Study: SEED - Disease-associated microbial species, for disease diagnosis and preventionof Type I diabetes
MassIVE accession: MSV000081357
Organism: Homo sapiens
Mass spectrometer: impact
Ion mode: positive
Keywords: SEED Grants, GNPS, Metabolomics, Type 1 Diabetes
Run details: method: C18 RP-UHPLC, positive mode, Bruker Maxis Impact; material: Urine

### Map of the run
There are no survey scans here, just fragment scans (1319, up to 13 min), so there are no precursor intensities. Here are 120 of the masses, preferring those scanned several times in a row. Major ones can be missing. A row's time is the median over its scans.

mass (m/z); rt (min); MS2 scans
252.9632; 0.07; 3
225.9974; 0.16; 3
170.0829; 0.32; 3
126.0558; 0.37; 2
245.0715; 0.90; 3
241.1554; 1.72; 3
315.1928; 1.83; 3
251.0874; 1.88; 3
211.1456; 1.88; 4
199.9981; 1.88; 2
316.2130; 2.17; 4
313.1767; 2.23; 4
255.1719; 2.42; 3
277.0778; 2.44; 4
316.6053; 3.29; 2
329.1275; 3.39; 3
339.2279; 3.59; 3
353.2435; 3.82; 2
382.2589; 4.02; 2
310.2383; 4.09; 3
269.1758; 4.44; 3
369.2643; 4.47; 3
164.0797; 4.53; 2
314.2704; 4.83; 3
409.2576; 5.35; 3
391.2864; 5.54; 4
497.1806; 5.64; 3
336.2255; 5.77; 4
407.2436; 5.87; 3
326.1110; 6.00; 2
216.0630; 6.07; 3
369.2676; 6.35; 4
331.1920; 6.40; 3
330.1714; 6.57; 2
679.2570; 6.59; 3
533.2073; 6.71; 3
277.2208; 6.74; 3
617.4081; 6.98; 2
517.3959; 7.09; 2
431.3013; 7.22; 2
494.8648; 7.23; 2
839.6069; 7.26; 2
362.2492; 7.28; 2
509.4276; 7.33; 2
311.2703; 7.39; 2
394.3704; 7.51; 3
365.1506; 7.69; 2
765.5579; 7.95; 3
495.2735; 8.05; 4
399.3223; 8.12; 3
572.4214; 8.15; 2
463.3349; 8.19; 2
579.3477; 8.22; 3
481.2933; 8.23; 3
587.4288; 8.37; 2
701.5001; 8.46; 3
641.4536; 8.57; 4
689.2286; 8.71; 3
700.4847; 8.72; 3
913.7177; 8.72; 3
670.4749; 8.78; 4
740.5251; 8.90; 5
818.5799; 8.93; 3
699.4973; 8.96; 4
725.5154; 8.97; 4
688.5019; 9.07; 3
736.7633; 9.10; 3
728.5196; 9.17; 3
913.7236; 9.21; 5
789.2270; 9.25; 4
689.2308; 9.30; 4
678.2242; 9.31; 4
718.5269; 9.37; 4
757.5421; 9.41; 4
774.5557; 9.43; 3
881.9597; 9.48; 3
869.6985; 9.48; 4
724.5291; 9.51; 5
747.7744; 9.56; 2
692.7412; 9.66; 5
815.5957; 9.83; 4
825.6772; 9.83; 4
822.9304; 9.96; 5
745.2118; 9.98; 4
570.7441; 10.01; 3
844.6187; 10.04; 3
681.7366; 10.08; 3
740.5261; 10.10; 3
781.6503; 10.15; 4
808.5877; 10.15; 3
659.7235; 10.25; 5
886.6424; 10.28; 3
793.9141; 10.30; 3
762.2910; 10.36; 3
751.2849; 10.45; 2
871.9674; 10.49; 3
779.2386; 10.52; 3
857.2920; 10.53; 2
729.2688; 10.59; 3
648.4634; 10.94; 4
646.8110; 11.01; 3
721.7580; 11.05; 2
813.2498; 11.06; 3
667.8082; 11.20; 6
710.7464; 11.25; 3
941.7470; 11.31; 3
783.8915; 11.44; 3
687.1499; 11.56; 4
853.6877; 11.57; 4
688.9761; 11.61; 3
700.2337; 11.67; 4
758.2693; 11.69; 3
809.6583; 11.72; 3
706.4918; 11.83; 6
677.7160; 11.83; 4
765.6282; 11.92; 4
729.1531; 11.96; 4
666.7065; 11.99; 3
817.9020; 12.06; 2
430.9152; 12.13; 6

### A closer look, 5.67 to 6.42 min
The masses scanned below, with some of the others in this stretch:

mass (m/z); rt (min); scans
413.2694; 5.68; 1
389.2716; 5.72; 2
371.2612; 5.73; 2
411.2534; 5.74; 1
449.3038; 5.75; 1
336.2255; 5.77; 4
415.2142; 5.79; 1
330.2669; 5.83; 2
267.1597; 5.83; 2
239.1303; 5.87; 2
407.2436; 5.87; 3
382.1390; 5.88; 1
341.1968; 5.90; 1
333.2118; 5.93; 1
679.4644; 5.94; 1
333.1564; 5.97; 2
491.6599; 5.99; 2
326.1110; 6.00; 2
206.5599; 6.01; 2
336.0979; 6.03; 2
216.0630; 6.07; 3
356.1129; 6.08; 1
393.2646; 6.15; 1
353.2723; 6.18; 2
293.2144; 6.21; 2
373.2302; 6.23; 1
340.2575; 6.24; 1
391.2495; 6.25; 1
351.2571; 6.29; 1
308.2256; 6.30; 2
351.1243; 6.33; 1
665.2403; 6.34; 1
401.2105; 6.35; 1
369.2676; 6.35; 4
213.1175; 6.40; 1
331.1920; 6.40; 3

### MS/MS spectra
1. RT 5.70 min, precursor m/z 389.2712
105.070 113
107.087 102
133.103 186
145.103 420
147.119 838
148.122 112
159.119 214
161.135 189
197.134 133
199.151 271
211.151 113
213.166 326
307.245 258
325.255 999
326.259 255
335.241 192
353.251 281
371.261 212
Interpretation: Composition C24H37O4+; not identified further. Likely class: Steroids and steroid derivatives.
Peaks:
105.070 C8H9+
107.087 C8H11+
133.103 C10H13+
145.103 C11H13+
147.119 C11H15+
159.119 C12H15+
197.134 C15H17+
211.151 C16H19+
213.166 C16H21+
307.245 C23H31+
325.255 C23H33O+ (loss of CH2O2 + H2O)
335.241 C24H31O+ (loss of 3 H2O)
353.251 C24H33O2+ (loss of 2 H2O)
371.261 C24H35O3+ (loss of H2O)

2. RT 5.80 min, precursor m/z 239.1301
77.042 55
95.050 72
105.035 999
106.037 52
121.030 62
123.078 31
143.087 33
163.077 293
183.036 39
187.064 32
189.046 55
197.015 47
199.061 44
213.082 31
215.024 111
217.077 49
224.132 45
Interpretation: Ion C13H19O4+, likely [M+H]+ of C13H18O4; structure open. Likely class: Benzene and substituted derivatives. This scan alone may not settle the call.
Candidates for C13H18O4 [M+H]+, with the chance of each:
1-(2-hydroxypropoxy)propan-2-yl benzoate, CC(O)COCC(C)OC(=O)c1ccccc1, p=0.11
3-(3-hydroxypropoxy)propyl benzoate, O=C(OCCCOCCCO)c1ccccc1, p=0.08
2-(2-hydroxypropoxy)propyl benzoate, CC(O)COC(C)COC(=O)c1ccccc1, p=0.07
1-(1-hydroxypropan-2-yloxy)propan-2-yl benzoate, CC(CO)OCC(C)OC(=O)c1ccccc1, p=0.05
2-(1-hydroxypropan-2-yloxy)propyl benzoate, CC(CO)OC(C)COC(=O)c1ccccc1, p=0.04
none of these, p=0.65
Peaks:
95.050 C6H7O+
105.035 C7H5O+
121.030 C7H5O2+
163.077 C10H11O2+ (loss of C3H8O2)

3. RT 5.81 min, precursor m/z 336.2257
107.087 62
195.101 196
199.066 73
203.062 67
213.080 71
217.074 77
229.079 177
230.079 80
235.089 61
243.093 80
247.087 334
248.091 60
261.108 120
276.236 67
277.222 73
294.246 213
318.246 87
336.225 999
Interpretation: Small ions: 107.087 C8H11+. No confident formula. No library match.

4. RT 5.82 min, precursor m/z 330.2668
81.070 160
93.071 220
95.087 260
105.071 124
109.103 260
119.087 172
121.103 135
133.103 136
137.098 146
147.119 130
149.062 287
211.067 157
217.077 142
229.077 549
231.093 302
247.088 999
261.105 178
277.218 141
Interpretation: Ion C18H36NO4+, likely [M+NH4]+ of C18H32O4; structure open. Much of the strong signal is not assigned to this ion.

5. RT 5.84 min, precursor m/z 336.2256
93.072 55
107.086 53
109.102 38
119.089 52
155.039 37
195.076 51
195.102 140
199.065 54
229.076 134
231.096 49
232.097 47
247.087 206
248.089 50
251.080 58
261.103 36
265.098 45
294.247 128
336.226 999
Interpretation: Small ions: 109.102 C8H13+, 93.072 C7H9+. No confident formula. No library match.

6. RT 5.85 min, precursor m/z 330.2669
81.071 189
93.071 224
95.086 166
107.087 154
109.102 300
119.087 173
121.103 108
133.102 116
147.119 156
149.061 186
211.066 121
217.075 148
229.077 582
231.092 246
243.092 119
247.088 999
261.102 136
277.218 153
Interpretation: Composition C18H36NO4+; not identified further. This scan alone may not settle the call. Much of the strong signal is not assigned to this ion.

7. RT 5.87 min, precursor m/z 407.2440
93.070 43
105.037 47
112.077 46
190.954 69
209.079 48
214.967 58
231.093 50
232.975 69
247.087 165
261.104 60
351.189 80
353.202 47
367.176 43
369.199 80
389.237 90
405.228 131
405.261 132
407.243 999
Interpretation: Tentative composition C23H35O6+. This scan alone may not settle the call.

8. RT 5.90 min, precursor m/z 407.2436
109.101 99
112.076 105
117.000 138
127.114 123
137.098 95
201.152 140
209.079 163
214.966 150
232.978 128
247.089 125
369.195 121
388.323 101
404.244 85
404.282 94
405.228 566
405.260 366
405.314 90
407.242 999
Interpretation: Tentative composition C23H35O6+. This scan alone may not settle the call.

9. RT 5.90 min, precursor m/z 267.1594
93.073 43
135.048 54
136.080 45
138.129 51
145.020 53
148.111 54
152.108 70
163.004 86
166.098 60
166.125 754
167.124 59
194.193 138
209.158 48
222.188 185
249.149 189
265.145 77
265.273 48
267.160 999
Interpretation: Tentative composition C13H24NaO4+. This scan alone may not settle the call.

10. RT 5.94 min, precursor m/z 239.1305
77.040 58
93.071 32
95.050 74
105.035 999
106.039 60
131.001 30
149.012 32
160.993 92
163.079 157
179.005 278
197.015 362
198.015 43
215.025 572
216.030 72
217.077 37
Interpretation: Composition C13H19O4+; not identified further. This scan alone may not settle the call. Much of the strong signal is not assigned to this ion.

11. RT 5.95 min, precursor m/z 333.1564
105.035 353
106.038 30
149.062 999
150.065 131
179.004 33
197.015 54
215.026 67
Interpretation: Ranked ion formulas (unconfirmed): C14H26N2O5P+ 0.11. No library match.

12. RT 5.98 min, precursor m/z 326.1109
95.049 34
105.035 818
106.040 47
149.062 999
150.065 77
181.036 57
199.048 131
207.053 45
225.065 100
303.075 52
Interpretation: Ranked ion formulas (unconfirmed): C15H15F3N3O2+ 0.41. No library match.

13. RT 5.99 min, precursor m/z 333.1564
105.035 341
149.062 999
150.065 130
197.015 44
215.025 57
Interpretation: Ranked ion formulas (unconfirmed): C14H26N2O5P+ 0.12. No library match.

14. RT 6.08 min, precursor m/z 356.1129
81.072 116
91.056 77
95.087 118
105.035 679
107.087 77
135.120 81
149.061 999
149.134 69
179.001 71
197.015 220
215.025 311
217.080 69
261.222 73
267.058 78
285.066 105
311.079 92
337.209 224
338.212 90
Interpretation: Small ions: 149.134 C11H17+, 107.087 C8H11+, 95.087 C7H11+. No confident formula. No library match.

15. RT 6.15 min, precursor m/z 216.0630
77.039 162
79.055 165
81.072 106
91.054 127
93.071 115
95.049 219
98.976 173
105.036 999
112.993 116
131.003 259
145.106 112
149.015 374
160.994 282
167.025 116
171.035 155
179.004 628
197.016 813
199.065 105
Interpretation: Tentative composition C10H11NNaO3+. Much of the strong signal is not assigned to this ion.

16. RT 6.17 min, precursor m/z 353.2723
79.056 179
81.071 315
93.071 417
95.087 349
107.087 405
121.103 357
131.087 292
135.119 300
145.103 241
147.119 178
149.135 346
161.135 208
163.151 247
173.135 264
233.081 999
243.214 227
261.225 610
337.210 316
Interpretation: Tentative composition C21H37O4+. This scan alone may not settle the call. Much of the strong signal is not assigned to this ion.

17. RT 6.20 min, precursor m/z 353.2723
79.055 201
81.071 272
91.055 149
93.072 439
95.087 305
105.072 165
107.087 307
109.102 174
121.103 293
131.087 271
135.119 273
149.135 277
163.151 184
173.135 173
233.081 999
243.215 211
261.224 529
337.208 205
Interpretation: Tentative composition C21H37O4+. This scan alone may not settle the call.
Peaks:
79.055 C6H7+
81.071 C6H9+
91.055 C7H7+
93.072 C7H9+
95.087 C7H11+
105.072 C8H9+
107.087 C8H11+
109.102 C8H13+
121.103 C9H13+
131.087 C10H11+
135.119 C10H15+
173.135 C13H17+
261.224 C18H29O+ (loss of C3H8O3)

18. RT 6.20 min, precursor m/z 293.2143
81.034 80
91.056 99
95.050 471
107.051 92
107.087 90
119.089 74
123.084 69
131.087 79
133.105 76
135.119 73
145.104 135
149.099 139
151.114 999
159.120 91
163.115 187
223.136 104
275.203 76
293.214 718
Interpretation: Composition C18H29O3+; not identified further. This scan alone may not settle the call.
Peaks:
81.034 C5H5O+
91.056 C7H7+
95.050 C6H7O+
107.051 C7H7O+
107.087 C8H11+
131.087 C10H11+
151.114 C10H15O+
275.203 C18H27O2+ (loss of H2O)
293.214 C18H29O3+ (precursor)

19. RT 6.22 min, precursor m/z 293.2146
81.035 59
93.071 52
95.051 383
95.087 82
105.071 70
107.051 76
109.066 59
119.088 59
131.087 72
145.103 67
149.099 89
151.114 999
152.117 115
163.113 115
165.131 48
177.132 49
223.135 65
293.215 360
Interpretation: Composition C18H29O3+; not identified further. This scan alone may not settle the call. Much of the strong signal is not assigned to this ion.

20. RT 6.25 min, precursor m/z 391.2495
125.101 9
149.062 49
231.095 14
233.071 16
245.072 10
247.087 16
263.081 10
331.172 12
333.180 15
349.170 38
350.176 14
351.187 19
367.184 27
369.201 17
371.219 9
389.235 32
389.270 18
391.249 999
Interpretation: Tentative composition C21H36NaO5+. This ion alone may not settle the call.

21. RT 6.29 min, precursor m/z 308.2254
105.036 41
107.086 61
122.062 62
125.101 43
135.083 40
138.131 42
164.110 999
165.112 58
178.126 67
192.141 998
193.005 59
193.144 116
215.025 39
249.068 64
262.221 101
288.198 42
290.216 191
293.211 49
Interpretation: Tentative composition C18H30NO3+. This scan alone may not settle the call. Much of the strong signal is not assigned to this ion.

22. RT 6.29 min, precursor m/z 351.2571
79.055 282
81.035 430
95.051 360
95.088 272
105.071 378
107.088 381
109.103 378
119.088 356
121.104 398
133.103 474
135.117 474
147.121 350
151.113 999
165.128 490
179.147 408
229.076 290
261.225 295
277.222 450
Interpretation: Small ions: 151.113 C10H15O+, 109.103 C8H13+, 81.035 C5H5O+, 79.055 C6H7+. Ranked ion formulas (unconfirmed): C18H39O4S+ 0.22. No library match.

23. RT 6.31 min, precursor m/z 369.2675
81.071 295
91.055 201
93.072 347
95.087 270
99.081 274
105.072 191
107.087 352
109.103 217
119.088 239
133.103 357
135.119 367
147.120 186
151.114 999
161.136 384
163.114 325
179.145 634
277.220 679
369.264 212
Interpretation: Composition C21H37O5+; not identified further. This scan alone may not settle the call.

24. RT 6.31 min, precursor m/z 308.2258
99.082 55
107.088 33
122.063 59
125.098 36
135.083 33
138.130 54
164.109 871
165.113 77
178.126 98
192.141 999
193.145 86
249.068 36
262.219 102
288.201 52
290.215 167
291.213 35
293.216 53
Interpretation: Tentative composition C18H30NO3+. This scan alone may not settle the call. Much of the strong signal is not assigned to this ion.

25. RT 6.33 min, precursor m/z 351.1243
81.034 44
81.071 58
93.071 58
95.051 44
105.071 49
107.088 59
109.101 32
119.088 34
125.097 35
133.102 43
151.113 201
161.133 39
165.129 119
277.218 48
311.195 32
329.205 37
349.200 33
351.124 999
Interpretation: [M+Na]+ of C19H20O5; best candidate, uncertain: 2-(2-benzoyloxyethoxy)ethyl 4-methylbenzoate, Cc1ccc(C(=O)OCCOCCOC(=O)c2ccccc2)cc1. Likely class: Benzene and substituted derivatives. This ion alone may not settle the call.
Peaks:
81.034 C5H5O+
81.071 C6H9+
93.071 C7H9+
105.071 C8H9+
109.101 C8H13+
125.097 C8H13O+
133.102 C10H13+
151.113 C10H15O+
161.133 C12H17+
165.129 C11H17O+
351.124 C19H20NaO5+ (precursor)

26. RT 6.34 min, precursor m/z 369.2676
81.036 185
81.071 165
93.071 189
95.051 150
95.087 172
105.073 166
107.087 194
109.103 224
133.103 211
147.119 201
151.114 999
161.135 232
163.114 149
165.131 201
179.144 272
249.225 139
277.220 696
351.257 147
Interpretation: A weak lead: MG 18:3;O, C21H36O5, [M+H]+. This scan alone may not settle the call.
Peaks:
81.071 C6H9+
93.071 C7H9+
95.051 C6H7O+
95.087 C7H11+
107.087 C8H11+
109.103 C8H13+
133.103 C10H13+
151.114 C10H15O+
179.144 C12H19O+
351.257 C21H35O4+ (loss of H2O)

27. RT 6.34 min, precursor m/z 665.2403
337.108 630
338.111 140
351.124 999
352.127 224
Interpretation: Ranked ion formulas (unconfirmed): C39H37O10+ 0.21. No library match.

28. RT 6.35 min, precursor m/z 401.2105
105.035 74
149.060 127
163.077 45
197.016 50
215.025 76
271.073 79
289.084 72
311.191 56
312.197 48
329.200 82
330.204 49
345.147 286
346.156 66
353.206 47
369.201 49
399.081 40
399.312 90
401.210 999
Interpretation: Neutral losses: CH4S to 353.206, C4H8 to 345.147. No confident formula. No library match.

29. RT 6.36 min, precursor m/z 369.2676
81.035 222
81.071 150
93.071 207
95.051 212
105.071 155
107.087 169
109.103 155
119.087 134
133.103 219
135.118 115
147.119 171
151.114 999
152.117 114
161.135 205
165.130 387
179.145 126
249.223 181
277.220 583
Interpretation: Composition C21H37O5+; not identified further. Likely class: Fatty Acyls.
Peaks:
81.035 C5H5O+
81.071 C6H9+
93.071 C7H9+
95.051 C6H7O+
105.071 C8H9+
107.087 C8H11+
109.103 C8H13+
119.087 C9H11+
133.103 C10H13+
135.118 C10H15+
165.130 C11H17O+
179.145 C12H19O+
249.223 C17H29O+

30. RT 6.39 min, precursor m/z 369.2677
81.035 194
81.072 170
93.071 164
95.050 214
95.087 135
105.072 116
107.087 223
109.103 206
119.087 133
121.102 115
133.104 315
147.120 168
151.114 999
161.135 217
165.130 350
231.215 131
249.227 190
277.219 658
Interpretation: Composition C21H37O5+; not identified further.

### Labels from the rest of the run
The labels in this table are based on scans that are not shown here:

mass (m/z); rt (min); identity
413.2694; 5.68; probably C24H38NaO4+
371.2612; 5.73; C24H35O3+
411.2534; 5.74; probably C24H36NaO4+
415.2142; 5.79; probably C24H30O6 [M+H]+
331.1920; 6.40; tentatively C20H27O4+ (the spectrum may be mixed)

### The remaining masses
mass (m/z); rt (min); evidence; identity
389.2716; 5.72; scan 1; C24H37O4+
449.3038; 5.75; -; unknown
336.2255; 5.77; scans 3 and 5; unknown
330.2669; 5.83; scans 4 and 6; probably C18H32O4 [M+NH4]+ (the spectrum may be mixed)
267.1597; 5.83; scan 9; tentatively C13H24NaO4+
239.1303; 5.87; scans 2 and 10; probably C13H18O4 [M+H]+
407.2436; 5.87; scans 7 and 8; tentatively C23H35O6+
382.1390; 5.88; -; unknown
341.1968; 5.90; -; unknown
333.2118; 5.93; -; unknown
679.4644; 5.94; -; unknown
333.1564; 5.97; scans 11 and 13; unknown
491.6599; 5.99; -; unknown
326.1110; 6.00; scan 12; unknown
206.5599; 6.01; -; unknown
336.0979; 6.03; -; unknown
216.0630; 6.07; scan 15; tentatively C10H11NNaO3+ (the spectrum may be mixed)
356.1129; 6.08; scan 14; unknown
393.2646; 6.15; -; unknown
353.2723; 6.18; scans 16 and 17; tentatively C21H37O4+ (the spectrum may be mixed)
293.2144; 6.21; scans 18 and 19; probably C18H29O3+
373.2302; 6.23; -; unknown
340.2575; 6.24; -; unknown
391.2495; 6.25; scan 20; tentatively C21H36NaO5+
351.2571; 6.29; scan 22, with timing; probably [M+H-H2O]+ of the molecule that gives 369.2676 (tentatively MG 18:3;O)
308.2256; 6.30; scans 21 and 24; tentatively C18H30NO3+ (the spectrum may be mixed)
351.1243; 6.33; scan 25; tentatively 2-(2-benzoyloxyethoxy)ethyl 4-methylbenzoate, C19H20O5 [M+Na]+, usually a lab contaminant
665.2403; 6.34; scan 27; unknown
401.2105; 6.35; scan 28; unknown
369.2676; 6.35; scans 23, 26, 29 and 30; tentatively MG 18:3;O, C21H36O5 [M+H]+
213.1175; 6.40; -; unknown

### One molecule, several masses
- At 6.35 min, 2 masses probably come from one molecule, tentatively MG 18:3;O (C21H36O5): 369.2676 [M+H]+ and 351.2571 [M+H-H2O]+.